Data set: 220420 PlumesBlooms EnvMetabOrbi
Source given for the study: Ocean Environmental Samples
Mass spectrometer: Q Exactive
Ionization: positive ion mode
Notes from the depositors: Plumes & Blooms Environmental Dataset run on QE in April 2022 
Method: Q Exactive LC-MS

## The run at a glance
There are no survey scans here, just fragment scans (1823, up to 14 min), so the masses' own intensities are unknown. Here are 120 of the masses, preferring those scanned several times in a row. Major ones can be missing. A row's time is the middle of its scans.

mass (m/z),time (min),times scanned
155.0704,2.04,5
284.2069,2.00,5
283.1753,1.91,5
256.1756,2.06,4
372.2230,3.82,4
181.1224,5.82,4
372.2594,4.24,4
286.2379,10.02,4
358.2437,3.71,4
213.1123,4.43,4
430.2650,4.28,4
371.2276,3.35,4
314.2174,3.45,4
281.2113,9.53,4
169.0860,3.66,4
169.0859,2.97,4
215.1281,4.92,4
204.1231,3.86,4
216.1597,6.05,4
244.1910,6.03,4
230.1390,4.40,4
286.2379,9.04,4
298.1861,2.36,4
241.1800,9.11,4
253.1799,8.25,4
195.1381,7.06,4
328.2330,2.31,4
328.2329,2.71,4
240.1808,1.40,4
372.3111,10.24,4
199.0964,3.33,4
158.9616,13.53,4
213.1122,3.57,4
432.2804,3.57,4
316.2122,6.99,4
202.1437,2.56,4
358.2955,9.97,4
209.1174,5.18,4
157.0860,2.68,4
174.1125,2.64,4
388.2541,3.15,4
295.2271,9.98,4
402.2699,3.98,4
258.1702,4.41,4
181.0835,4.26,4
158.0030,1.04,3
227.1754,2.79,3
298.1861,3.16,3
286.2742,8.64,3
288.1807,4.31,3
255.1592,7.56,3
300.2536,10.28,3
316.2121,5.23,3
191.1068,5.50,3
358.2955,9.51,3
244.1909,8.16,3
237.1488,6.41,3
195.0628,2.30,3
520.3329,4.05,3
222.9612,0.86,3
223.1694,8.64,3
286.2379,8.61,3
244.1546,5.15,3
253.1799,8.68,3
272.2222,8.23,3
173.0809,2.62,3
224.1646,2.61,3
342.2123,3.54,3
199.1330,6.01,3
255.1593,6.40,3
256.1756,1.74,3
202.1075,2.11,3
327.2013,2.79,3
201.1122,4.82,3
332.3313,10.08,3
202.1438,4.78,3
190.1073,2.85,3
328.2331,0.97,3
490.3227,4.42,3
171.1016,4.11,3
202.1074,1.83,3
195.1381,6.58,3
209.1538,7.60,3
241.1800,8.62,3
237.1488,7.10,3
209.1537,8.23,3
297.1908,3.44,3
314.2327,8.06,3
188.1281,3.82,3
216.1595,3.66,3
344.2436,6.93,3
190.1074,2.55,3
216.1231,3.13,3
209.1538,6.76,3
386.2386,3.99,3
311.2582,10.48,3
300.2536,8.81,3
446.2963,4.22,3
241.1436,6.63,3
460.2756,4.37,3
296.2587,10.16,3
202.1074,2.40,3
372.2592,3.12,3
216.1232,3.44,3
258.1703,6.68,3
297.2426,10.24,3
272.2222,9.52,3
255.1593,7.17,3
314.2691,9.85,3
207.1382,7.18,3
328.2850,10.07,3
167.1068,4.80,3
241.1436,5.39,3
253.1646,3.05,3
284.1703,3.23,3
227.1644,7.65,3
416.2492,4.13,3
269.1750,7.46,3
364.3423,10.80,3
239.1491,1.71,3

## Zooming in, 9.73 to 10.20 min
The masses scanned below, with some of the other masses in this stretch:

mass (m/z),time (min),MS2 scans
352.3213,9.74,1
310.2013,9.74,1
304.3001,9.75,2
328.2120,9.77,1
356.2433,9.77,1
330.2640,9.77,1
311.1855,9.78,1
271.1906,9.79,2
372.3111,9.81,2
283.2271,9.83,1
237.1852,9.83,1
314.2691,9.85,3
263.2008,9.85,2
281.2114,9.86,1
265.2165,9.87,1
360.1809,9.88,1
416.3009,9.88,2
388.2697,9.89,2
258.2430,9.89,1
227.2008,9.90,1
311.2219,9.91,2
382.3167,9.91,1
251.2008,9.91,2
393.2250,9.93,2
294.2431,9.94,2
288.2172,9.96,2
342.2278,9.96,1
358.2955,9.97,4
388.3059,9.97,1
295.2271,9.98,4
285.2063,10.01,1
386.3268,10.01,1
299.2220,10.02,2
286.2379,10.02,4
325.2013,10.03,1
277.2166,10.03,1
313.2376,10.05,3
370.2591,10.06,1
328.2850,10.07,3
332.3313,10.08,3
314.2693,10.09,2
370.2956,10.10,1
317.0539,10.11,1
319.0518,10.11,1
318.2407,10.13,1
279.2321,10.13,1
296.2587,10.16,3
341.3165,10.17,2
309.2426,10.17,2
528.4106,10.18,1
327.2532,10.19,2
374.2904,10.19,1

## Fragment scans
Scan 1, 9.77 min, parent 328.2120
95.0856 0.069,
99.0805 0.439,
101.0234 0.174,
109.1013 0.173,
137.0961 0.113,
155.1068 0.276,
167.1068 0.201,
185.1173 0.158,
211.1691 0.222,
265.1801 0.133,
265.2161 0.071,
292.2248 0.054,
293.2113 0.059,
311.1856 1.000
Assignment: Ion C17H30NO5+, likely [M+NH4]+ of C17H26O5; structure open.
Peak formulas, by exact mass:
- 311.1856: C17H27O5+ (loss of NH3)
- 265.1801: C16H25O3+ (loss of CH5NO2)
- 211.1691: C13H23O2+ (loss of C4H7NO3)
- 185.1173: C10H17O3+ (loss of C7H13NO2)
- 167.1068: C10H15O2+ (loss of C7H15NO3)
- 155.1068: C9H15O2+ (loss of C8H15NO3)
- 137.0961: C9H13O+ (loss of C8H17NO4)
- 109.1013: C8H13+
- 101.0234: C4H5O3+
- 99.0805: C6H11O+
- 95.0856: C7H11+

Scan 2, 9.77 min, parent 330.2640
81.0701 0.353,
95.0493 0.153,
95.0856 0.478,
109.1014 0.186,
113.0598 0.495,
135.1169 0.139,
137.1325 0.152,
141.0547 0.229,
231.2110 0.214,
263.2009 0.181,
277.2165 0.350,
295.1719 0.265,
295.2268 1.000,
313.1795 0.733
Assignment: Ion C18H36NO4+, likely [M+NH4]+ of C18H32O4; structure open.
Peak formulas, by exact mass:
- 295.2268: C18H31O3+ (loss of H2O + NH3)
- 277.2165: C18H29O2+ (loss of 2 H2O + NH3)
- 263.2009: C17H27O2+
- 231.2110: C17H27+
- 141.0547: C7H9O3+
- 137.1325: C10H17+ (loss of C8H19NO4)
- 135.1169: C10H15+
- 113.0598: C6H9O2+
- 109.1014: C8H13+
- 95.0856: C7H11+
- 95.0493: C6H7O+
- 81.0701: C6H9+

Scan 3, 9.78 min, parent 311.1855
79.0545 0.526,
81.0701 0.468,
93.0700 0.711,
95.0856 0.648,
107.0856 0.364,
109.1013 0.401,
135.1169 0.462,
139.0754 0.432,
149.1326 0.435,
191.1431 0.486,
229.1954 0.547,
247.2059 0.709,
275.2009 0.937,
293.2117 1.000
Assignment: Elutes with scan 1, and the two masses fit one molecule, C17H26O5, as [M+NH4]+ there and [M+H]+ here. The ion is then C17H27O5+.
Peak formulas, by exact mass:
- 191.1431: C13H19O+ (loss of C4H8O4)
- 149.1326: C11H17+ (loss of C6H10O5)
- 139.0754: C8H11O2+ (loss of C9H16O3)
- 135.1169: C10H15+ (loss of C7H12O5)
- 109.1013: C8H13+
- 107.0856: C8H11+
- 95.0856: C7H11+
- 93.0700: C7H9+
- 81.0701: C6H9+
- 79.0545: C6H7+

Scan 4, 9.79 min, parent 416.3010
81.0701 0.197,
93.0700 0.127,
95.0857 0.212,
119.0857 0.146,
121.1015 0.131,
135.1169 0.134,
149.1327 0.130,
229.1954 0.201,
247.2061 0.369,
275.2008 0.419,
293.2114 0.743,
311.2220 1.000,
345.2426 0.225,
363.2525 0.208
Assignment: Best ion formula, uncertain: C22H42NO6+.
Peak formulas, by exact mass:
- 363.2525: C22H35O4+ (loss of 2 H2O + NH3)
- 345.2426: C22H33O3+
- 311.2220: C18H31O4+ (loss of C4H11NO2)
- 149.1327: C11H17+
- 135.1169: C10H15+
- 119.0857: C9H11+
- 95.0857: C7H11+
- 93.0700: C7H9+
- 81.0701: C6H9+

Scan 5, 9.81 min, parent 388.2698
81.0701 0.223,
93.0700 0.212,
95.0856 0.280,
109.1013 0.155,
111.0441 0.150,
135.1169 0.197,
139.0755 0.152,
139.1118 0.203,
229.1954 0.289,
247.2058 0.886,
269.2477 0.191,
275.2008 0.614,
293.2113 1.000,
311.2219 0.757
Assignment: Best ion formula, uncertain: C20H38NO6+.
Peak formulas, by exact mass:
- 311.2219: C18H31O4+ (loss of C2H7NO2)
- 293.2113: C18H29O3+
- 275.2008: C18H27O2+
- 269.2477: C17H33O2+ (loss of C3H5NO4)
- 247.2058: C17H27O+
- 229.1954: C17H25+
- 139.1118: C9H15O+
- 139.0755: C8H11O2+
- 135.1169: C10H15+
- 111.0441: C6H7O2+
- 109.1013: C8H13+
- 95.0856: C7H11+
- 93.0700: C7H9+
- 81.0701: C6H9+

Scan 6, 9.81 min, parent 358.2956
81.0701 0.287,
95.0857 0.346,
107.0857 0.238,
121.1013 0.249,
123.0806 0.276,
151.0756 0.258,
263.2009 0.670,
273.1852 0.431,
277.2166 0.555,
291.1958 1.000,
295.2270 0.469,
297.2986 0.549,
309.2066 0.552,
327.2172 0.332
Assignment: Ion C20H40NO4+, likely [M+NH4]+ of C20H36O4; structure open. A better scan would help confirm this.
Peak formulas, by exact mass:
- 295.2270: C18H31O3+
- 277.2166: C18H29O2+
- 263.2009: C17H27O2+
- 151.0756: C9H11O2+
- 123.0806: C8H11O+
- 107.0857: C8H11+
- 95.0857: C7H11+
- 81.0701: C6H9+

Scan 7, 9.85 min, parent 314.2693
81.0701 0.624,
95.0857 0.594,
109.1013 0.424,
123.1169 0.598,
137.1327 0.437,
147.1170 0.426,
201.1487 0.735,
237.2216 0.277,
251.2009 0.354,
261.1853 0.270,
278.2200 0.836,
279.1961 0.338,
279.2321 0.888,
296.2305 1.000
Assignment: Composition C18H36NO3+; not identified further.
Peak formulas, by exact mass:
- 279.2321: C18H31O2+ (loss of H2O + NH3)
- 251.2009: C16H27O2+
- 237.2216: C16H29O+ (loss of C2H7NO2)
- 201.1487: C11H21O3+ (loss of C7H15N)
- 147.1170: C11H15+
- 137.1327: C10H17+ (loss of C8H19NO3)
- 123.1169: C9H15+ (loss of C9H21NO3)
- 109.1013: C8H13+
- 95.0857: C7H11+
- 81.0701: C6H9+

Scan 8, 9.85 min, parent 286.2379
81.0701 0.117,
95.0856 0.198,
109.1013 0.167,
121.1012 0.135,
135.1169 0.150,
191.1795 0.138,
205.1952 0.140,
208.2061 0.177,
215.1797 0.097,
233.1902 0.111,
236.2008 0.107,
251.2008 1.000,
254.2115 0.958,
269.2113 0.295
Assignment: Composition C16H32NO3+; not identified further.
Peak formulas, by exact mass:
- 269.2113: C16H29O3+ (loss of NH3)
- 254.2115: C15H28NO2+ (loss of CH4O)
- 251.2008: C16H27O2+ (loss of H2O + NH3)
- 236.2008: C15H26NO+
- 233.1902: C16H25O+ (loss of 2 H2O + NH3)
- 215.1797: C16H23+
- 208.2061: C14H26N+ (loss of C2H6O3)
- 205.1952: C15H25+
- 191.1795: C14H23+
- 135.1169: C10H15+
- 109.1013: C8H13+ (loss of C8H19NO3)
- 95.0856: C7H11+ (loss of C9H21NO3)
- 81.0701: C6H9+

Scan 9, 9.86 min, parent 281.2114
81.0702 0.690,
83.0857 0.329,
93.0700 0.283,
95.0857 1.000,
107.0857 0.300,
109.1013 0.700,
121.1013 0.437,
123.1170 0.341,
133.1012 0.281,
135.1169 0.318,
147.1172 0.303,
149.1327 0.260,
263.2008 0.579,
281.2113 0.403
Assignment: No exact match. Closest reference: Imbricatolic Acid, C=C1CCC2C(C)(C(=O)O)CCCC2(C)C1CCC(C)CCO ([M+H]+ 323.2581), shifted by -42.0470 (-C3H6). That gives C17H28O3 ([M+H]+). Treat the relationship as a lead only.
Peak formulas, by exact mass:
- 281.2113: C17H29O3+ precursor
- 263.2008: C17H27O2+ (loss of H2O)
- 149.1327: C11H17+ (loss of C6H12O3)
- 147.1172: C11H15+ (loss of C6H14O3)
- 135.1169: C10H15+ (loss of C7H14O3)
- 123.1170: C9H15+ (loss of C8H14O3)
- 109.1013: C8H13+ (loss of C9H16O3)
- 107.0857: C8H11+ (loss of C9H18O3)
- 95.0857: C7H11+ (loss of C10H18O3)
- 93.0700: C7H9+ (loss of C10H20O3)
- 83.0857: C6H11+ (loss of C11H18O3)
- 81.0702: C6H9+

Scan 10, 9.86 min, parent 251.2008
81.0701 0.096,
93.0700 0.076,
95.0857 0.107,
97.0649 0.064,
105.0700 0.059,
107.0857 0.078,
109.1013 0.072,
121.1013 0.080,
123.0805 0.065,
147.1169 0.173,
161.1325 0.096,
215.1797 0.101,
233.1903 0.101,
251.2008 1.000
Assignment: Composition C16H27O2+; not identified further.
Peak formulas, by exact mass:
- 251.2008: C16H27O2+ precursor
- 233.1903: C16H25O+ (loss of H2O)
- 215.1797: C16H23+ (loss of 2 H2O)
- 161.1325: C12H17+ (loss of C4H10O2)
- 147.1169: C11H15+ (loss of C5H12O2)
- 123.0805: C8H11O+ (loss of C8H16O)
- 109.1013: C8H13+ (loss of C8H14O2)
- 107.0857: C8H11+ (loss of C8H16O2)
- 105.0700: C8H9+ (loss of C8H18O2)
- 97.0649: C6H9O+ (loss of C10H18O)
- 95.0857: C7H11+ (loss of C9H16O2)
- 93.0700: C7H9+ (loss of C9H18O2)
- 81.0701: C6H9+ (loss of C10H18O2)

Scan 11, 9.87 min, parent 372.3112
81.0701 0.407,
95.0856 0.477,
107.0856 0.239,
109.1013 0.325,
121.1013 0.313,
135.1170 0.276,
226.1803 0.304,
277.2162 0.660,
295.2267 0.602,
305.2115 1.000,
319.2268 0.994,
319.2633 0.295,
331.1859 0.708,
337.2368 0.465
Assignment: Composition C21H42NO4+; not identified further.
Peak formulas, by exact mass:
- 319.2633: C21H35O2+ (loss of 2 H2O + NH3)
- 295.2267: C18H31O3+
- 277.2162: C18H29O2+
- 226.1803: C13H24NO2+ (loss of C8H18O2)
- 135.1170: C10H15+
- 109.1013: C8H13+
- 107.0856: C8H11+
- 95.0856: C7H11+
- 81.0701: C6H9+

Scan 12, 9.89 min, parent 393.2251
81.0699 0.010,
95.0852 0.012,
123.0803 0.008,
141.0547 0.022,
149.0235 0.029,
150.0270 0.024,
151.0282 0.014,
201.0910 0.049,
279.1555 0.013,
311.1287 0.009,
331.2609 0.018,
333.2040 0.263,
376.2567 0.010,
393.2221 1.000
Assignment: Precursor loses C2H4O2 to 333.2040. Low-mass fragments fit 141.0547 C7H9O3+. Formula candidates: C20H34NaO6+ 0.11. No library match.

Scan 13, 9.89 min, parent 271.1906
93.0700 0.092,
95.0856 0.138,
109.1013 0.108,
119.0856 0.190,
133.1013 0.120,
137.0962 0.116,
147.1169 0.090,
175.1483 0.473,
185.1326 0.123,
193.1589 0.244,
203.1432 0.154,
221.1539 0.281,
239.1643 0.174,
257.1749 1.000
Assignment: A weak lead: FA 14:2;O2 methyl ester, C15H26O4, [M+H]+.
Peak formulas, by exact mass:
- 257.1749: C14H25O4+ (loss of CH2)
- 239.1643: C14H23O3+ (loss of CH4O)
- 221.1539: C14H21O2+
- 203.1432: C14H19O+
- 193.1589: C13H21O+ (loss of C2H6O3)
- 185.1326: C14H17+
- 175.1483: C13H19+
- 147.1169: C11H15+
- 137.0962: C9H13O+ (loss of C6H14O3)
- 119.0856: C9H11+
- 109.1013: C8H13+ (loss of C7H14O4)
- 95.0856: C7H11+ (loss of C8H16O4)
- 93.0700: C7H9+ (loss of C8H18O4)

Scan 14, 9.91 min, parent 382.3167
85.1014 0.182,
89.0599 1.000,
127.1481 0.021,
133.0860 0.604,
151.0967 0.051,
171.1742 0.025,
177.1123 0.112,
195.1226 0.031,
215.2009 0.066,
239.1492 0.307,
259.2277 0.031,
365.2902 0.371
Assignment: Ion C19H44NO6+, likely [M+NH4]+ of C19H40O6; structure open. Likely class: Organooxygen compounds.
Peak formulas, by exact mass:
- 365.2902: C19H41O6+ (loss of NH3)
- 239.1492: C10H23O6+ (loss of C9H21N)
- 177.1123: C8H17O4+
- 151.0967: C6H15O4+
- 89.0599: C4H9O2+
- 85.1014: C6H13+

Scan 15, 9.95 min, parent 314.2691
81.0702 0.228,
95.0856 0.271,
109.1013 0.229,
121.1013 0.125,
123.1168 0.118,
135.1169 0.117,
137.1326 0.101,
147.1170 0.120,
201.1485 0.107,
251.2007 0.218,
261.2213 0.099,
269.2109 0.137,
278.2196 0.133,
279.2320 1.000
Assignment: Ion C18H36NO3+, likely [M+NH4]+ of C18H32O3; structure open.
Peak formulas, by exact mass:
- 279.2320: C18H31O2+ (loss of H2O + NH3)
- 269.2109: C16H29O3+ (loss of C2H7N)
- 261.2213: C18H29O+ (loss of 2 H2O + NH3)
- 251.2007: C16H27O2+
- 201.1485: C11H21O3+ (loss of C7H15N)
- 147.1170: C11H15+
- 137.1326: C10H17+ (loss of C8H19NO3)
- 135.1169: C10H15+
- 123.1168: C9H15+ (loss of C9H21NO3)
- 109.1013: C8H13+
- 95.0856: C7H11+
- 81.0702: C6H9+

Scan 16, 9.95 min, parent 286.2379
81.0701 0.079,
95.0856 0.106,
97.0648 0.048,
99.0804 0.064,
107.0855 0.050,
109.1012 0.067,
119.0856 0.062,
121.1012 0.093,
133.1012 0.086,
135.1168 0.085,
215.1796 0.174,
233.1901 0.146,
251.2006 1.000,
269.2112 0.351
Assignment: Composition C16H32NO3+; not identified further.
Peak formulas, by exact mass:
- 269.2112: C16H29O3+ (loss of NH3)
- 251.2006: C16H27O2+ (loss of H2O + NH3)
- 233.1901: C16H25O+ (loss of 2 H2O + NH3)
- 215.1796: C16H23+
- 135.1168: C10H15+
- 119.0856: C9H11+
- 109.1012: C8H13+ (loss of C8H19NO3)
- 107.0855: C8H11+
- 99.0804: C6H11O+ (loss of C10H21NO2)
- 97.0648: C6H9O+ (loss of C10H23NO2)
- 95.0856: C7H11+ (loss of C9H21NO3)
- 81.0701: C6H9+

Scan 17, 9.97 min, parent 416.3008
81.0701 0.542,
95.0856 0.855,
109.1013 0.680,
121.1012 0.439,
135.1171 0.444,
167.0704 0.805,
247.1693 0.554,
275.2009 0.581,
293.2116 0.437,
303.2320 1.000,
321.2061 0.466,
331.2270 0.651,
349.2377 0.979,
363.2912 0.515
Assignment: Best ion formula, uncertain: C22H42NO6+. This ion alone may not settle the call.
Peak formulas, by exact mass:
- 349.2377: C21H33O4+
- 331.2270: C21H31O3+
- 321.2061: C19H29O4+
- 303.2320: C20H31O2+
- 167.0704: C9H11O3+
- 135.1171: C10H15+
- 109.1013: C8H13+
- 95.0856: C7H11+
- 81.0701: C6H9+

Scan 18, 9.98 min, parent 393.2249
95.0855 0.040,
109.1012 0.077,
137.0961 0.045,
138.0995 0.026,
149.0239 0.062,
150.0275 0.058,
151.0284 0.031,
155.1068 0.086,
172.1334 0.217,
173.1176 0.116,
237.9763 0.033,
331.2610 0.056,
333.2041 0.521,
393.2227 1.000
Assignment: Best ion formula, uncertain: C20H34NaO6+.
Peak formulas, by exact mass:
- 393.2227: C20H34NaO6+ precursor
- 333.2041: C18H30NaO4+ (loss of C2H4O2)
- 173.1176: C9H17O3+
- 155.1068: C9H15O2+
- 149.0239: C8H5O3+
- 137.0961: C9H13O+
- 109.1012: C8H13+
- 95.0855: C7H11+

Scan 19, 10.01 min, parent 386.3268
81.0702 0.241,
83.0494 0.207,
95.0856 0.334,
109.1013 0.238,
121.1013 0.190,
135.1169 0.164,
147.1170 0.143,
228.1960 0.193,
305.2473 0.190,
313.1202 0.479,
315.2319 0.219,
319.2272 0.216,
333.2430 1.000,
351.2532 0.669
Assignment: Ion C22H44NO4+, likely [M+NH4]+ of C22H40O4; structure open. A better scan would help confirm this.
Peak formulas, by exact mass:
- 305.2473: C20H33O2+
- 228.1960: C13H26NO2+ (loss of C9H18O2)
- 147.1170: C11H15+
- 135.1169: C10H15+
- 109.1013: C8H13+
- 95.0856: C7H11+
- 83.0494: C5H7O+
- 81.0702: C6H9+

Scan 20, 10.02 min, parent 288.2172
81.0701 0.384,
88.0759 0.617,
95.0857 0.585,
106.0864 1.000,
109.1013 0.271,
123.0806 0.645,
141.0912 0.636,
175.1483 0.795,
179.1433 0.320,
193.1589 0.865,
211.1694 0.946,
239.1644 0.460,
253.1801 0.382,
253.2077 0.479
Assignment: Composition C15H30NO4+; not identified further. A better scan would help confirm this.
Peak formulas, by exact mass:
- 253.1801: C15H25O3+ (loss of H2O + NH3)
- 239.1644: C14H23O3+
- 211.1694: C13H23O2+ (loss of C2H7NO2)
- 193.1589: C13H21O+
- 179.1433: C12H19O+
- 175.1483: C13H19+
- 141.0912: C8H13O2+ (loss of C7H17NO2)
- 123.0806: C8H11O+
- 109.1013: C8H13+ (loss of C7H17NO4)
- 95.0857: C7H11+ (loss of C8H19NO4)
- 81.0701: C6H9+

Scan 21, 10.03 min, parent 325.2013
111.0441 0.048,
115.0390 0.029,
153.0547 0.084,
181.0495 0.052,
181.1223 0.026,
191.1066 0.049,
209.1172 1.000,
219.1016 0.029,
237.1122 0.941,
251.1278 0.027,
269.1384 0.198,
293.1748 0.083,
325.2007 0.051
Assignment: Best ion formula, uncertain: C18H29O5+.
Peak formulas, by exact mass:
- 325.2007: C18H29O5+ precursor
- 293.1748: C17H25O4+ (loss of CH4O)
- 269.1384: C14H21O5+ (loss of C4H8)
- 237.1122: C13H17O4+ (loss of C5H12O)
- 209.1172: C12H17O3+ (loss of C6H12O2)
- 191.1066: C12H15O2+ (loss of C6H14O3)
- 181.0495: C9H9O4+ (loss of C9H20O)
- 153.0547: C8H9O3+ (loss of C10H20O2)
- 111.0441: C6H7O2+

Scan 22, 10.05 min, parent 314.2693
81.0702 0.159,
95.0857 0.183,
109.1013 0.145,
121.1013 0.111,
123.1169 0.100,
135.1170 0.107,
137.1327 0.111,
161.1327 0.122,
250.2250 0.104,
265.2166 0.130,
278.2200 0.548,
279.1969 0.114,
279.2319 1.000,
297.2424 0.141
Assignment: Ion C18H36NO3+, likely [M+NH4]+ of C18H32O3; structure open.
Peak formulas, by exact mass:
- 297.2424: C18H33O3+ (loss of NH3)
- 279.2319: C18H31O2+ (loss of H2O + NH3)
- 265.2166: C17H29O2+
- 161.1327: C12H17+
- 137.1327: C10H17+ (loss of C8H19NO3)
- 135.1170: C10H15+
- 123.1169: C9H15+ (loss of C9H21NO3)
- 109.1013: C8H13+
- 95.0857: C7H11+
- 81.0702: C6H9+

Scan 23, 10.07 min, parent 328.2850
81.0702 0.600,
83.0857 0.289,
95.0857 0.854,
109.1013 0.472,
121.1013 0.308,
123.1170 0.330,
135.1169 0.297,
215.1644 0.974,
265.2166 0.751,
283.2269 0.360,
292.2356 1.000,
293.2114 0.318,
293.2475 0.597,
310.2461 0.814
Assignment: Ion C19H38NO3+, likely [M+NH4]+ of C19H34O3; structure open.
Peak formulas, by exact mass:
- 293.2475: C19H33O2+ (loss of H2O + NH3)
- 283.2269: C17H31O3+ (loss of C2H7N)
- 265.2166: C17H29O2+
- 215.1644: C12H23O3+ (loss of C7H15N)
- 135.1169: C10H15+
- 123.1170: C9H15+
- 109.1013: C8H13+
- 95.0857: C7H11+
- 83.0857: C6H11+
- 81.0702: C6H9+

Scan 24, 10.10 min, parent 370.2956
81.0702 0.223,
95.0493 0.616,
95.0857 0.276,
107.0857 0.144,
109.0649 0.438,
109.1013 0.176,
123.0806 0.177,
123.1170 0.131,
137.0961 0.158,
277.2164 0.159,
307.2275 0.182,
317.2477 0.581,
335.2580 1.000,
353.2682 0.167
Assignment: Ion C21H40NO4+, likely [M+NH4]+ of C21H36O4; structure open.
Peak formulas, by exact mass:
- 353.2682: C21H37O4+ (loss of NH3)
- 335.2580: C21H35O3+ (loss of H2O + NH3)
- 317.2477: C21H33O2+ (loss of 2 H2O + NH3)
- 307.2275: C19H31O3+
- 277.2164: C18H29O2+
- 137.0961: C9H13O+
- 123.1170: C9H15+
- 123.0806: C8H11O+
- 109.1013: C8H13+
- 109.0649: C7H9O+
- 107.0857: C8H11+
- 95.0857: C7H11+
- 95.0493: C6H7O+
- 81.0702: C6H9+

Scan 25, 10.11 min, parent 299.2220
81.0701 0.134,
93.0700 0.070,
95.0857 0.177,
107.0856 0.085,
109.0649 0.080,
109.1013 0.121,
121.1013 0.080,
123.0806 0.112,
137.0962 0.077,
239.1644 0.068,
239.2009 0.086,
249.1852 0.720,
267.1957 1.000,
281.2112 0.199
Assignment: Ion C17H31O4+, likely [M+H]+ of C17H30O4; structure open.
Peak formulas, by exact mass:
- 281.2112: C17H29O3+ (loss of H2O)
- 267.1957: C16H27O3+ (loss of CH4O)
- 249.1852: C16H25O2+
- 239.2009: C15H27O2+ (loss of C2H4O2)
- 239.1644: C14H23O3+ (loss of C3H8O)
- 137.0962: C9H13O+ (loss of C8H18O3)
- 123.0806: C8H11O+ (loss of C9H20O3)
- 109.1013: C8H13+ (loss of C9H18O4)
- 109.0649: C7H9O+ (loss of C10H22O3)
- 107.0856: C8H11+ (loss of C9H20O4)
- 95.0857: C7H11+
- 93.0700: C7H9+
- 81.0701: C6H9+

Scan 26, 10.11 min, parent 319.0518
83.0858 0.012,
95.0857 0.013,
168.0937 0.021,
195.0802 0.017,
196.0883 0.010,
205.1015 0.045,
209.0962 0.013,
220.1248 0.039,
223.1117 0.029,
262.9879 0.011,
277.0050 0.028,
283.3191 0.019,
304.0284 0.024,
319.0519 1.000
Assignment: Likely calcium adduct ion: CaC14H16N2O2Cl+.

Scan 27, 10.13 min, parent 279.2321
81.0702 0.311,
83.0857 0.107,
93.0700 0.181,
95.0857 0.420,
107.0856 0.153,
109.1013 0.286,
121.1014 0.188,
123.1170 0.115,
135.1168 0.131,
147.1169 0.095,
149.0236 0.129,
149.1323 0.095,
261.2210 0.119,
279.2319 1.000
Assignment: Appears at about the same time as scan 22, and the two masses fit one molecule, C18H32O3, as [M+NH4]+ there and [M+H-H2O]+ here. The ion is then C18H31O2+.
Peak formulas, by exact mass:
- 279.2319: C18H31O2+ precursor
- 261.2210: C18H29O+ (loss of H2O)
- 149.1323: C11H17+ (loss of C7H14O2)
- 147.1169: C11H15+ (loss of C7H16O2)
- 135.1168: C10H15+ (loss of C8H16O2)
- 123.1170: C9H15+ (loss of C9H16O2)
- 109.1013: C8H13+ (loss of C10H18O2)
- 107.0856: C8H11+ (loss of C10H20O2)
- 95.0857: C7H11+ (loss of C11H20O2)
- 93.0700: C7H9+ (loss of C11H22O2)
- 83.0857: C6H11+ (loss of C12H20O2)
- 81.0702: C6H9+ (loss of C12H22O2)

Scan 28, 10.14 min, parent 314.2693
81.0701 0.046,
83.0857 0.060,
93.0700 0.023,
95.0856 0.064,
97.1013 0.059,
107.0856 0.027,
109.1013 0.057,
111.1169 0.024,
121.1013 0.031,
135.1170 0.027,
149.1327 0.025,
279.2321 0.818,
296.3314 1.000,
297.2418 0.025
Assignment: Ion C18H36NO3+, likely [M+NH4]+ of C18H32O3; structure open.

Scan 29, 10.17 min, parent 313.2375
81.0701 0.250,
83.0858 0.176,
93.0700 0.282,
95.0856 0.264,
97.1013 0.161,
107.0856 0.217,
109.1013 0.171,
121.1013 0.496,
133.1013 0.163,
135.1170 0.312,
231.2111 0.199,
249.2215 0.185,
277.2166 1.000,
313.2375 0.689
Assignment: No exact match. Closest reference: FA 18:2;O3 ([M+H-H2O]+ 311.2217), shifted by +2.0157 (+H2). That gives C18H33O4+. Reads as two more hydrogens (a reduced form). The link is tentative.
Peak formulas, by exact mass:
- 313.2375: C18H33O4+ precursor
- 277.2166: C18H29O2+ (loss of 2 H2O)
- 231.2111: C17H27+
- 135.1170: C10H15+ (loss of C8H18O4)
- 109.1013: C8H13+
- 107.0856: C8H11+
- 97.1013: C7H13+
- 95.0856: C7H11+
- 93.0700: C7H9+
- 83.0858: C6H11+
- 81.0701: C6H9+

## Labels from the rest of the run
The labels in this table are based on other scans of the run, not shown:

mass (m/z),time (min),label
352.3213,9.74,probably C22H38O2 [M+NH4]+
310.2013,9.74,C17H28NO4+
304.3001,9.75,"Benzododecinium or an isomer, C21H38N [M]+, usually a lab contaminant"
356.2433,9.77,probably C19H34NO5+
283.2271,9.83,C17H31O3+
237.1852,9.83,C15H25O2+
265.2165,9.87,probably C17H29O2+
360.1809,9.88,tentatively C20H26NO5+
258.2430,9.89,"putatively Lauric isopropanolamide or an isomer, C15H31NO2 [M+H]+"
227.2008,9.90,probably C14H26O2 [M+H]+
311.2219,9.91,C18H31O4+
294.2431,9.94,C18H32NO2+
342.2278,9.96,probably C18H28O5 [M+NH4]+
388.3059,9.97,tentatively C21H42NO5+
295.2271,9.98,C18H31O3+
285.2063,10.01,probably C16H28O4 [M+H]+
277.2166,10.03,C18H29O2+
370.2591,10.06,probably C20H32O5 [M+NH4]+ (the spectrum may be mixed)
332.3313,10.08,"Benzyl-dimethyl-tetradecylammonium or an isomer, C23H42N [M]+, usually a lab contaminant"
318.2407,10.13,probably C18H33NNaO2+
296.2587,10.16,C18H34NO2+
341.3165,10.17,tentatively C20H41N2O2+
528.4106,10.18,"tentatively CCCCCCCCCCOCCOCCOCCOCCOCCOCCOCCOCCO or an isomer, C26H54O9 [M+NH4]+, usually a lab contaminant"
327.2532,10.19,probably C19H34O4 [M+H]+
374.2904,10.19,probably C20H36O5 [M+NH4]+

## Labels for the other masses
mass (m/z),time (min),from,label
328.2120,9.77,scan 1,probably C17H26O5 [M+NH4]+
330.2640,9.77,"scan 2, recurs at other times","probably C18H32O4 [M+NH4]+ (perhaps background, or a peak's tail)"
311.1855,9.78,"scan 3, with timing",probably [M+H]+ of the molecule that gives 328.2120 (C17H26O5)
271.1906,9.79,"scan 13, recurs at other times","tentatively FA 14:2;O2 methyl ester, C15H26O4 [M+H]+ (perhaps background, or a peak's tail)"
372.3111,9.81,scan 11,C21H42NO4+
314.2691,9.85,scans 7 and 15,probably C18H32O3 [M+NH4]+
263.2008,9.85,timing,probably [M+H-H2O]+ of the molecule that gives 281.2114 (C17H28O3)
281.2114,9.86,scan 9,probably C17H28O3 [M+H]+
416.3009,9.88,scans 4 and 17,tentatively C22H42NO6+
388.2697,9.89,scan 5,tentatively C20H38NO6+
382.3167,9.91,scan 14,probably C19H40O6 [M+NH4]+
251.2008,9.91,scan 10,C16H27O2+
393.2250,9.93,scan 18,tentatively C20H34NaO6+
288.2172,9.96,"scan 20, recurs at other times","probably C15H30NO4+ (perhaps background, or a peak's tail)"
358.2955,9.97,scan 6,probably C20H36O4 [M+NH4]+
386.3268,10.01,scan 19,probably C22H40O4 [M+NH4]+
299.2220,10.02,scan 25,probably C17H30O4 [M+H]+
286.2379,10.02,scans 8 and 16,C16H32NO3+
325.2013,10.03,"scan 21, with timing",probably [M+H]+ of the molecule that gives 342.2278 (C18H28O5)
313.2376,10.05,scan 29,C18H33O4+
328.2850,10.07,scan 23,probably C19H34O3 [M+NH4]+
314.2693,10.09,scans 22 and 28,probably C18H32O3 [M+NH4]+
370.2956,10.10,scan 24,"probably C21H36O4 [M+NH4]+, in a PEG-type series, so probably a contaminant"
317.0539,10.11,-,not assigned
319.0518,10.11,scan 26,probably a calcium adduct ion
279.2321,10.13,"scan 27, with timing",probably [M+H-H2O]+ of the molecule that gives 314.2693 (C18H32O3)
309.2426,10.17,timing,probably [M+H-H2O]+ of the molecule that gives 327.2532 (C19H34O4)

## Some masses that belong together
- At 9.77 min, 2 masses probably come from one molecule, C17H26O5: 328.2120 [M+NH4]+ and 311.1855 [M+H]+.
- At 9.86 min, 2 masses probably come from one molecule, C17H28O3: 281.2114 [M+H]+ and 263.2008 [M+H-H2O]+.
- At 9.96 min, 2 masses probably come from one molecule, C18H28O5: 342.2278 [M+NH4]+ and 325.2013 [M+H]+.
- At 10.09 min, 2 masses probably come from one molecule, C18H32O3: 314.2693 [M+NH4]+ and 279.2321 [M+H-H2O]+.
- At 10.19 min, 2 masses probably come from one molecule, C19H34O4: 327.2532 [M+H]+ and 309.2426 [M+H-H2O]+.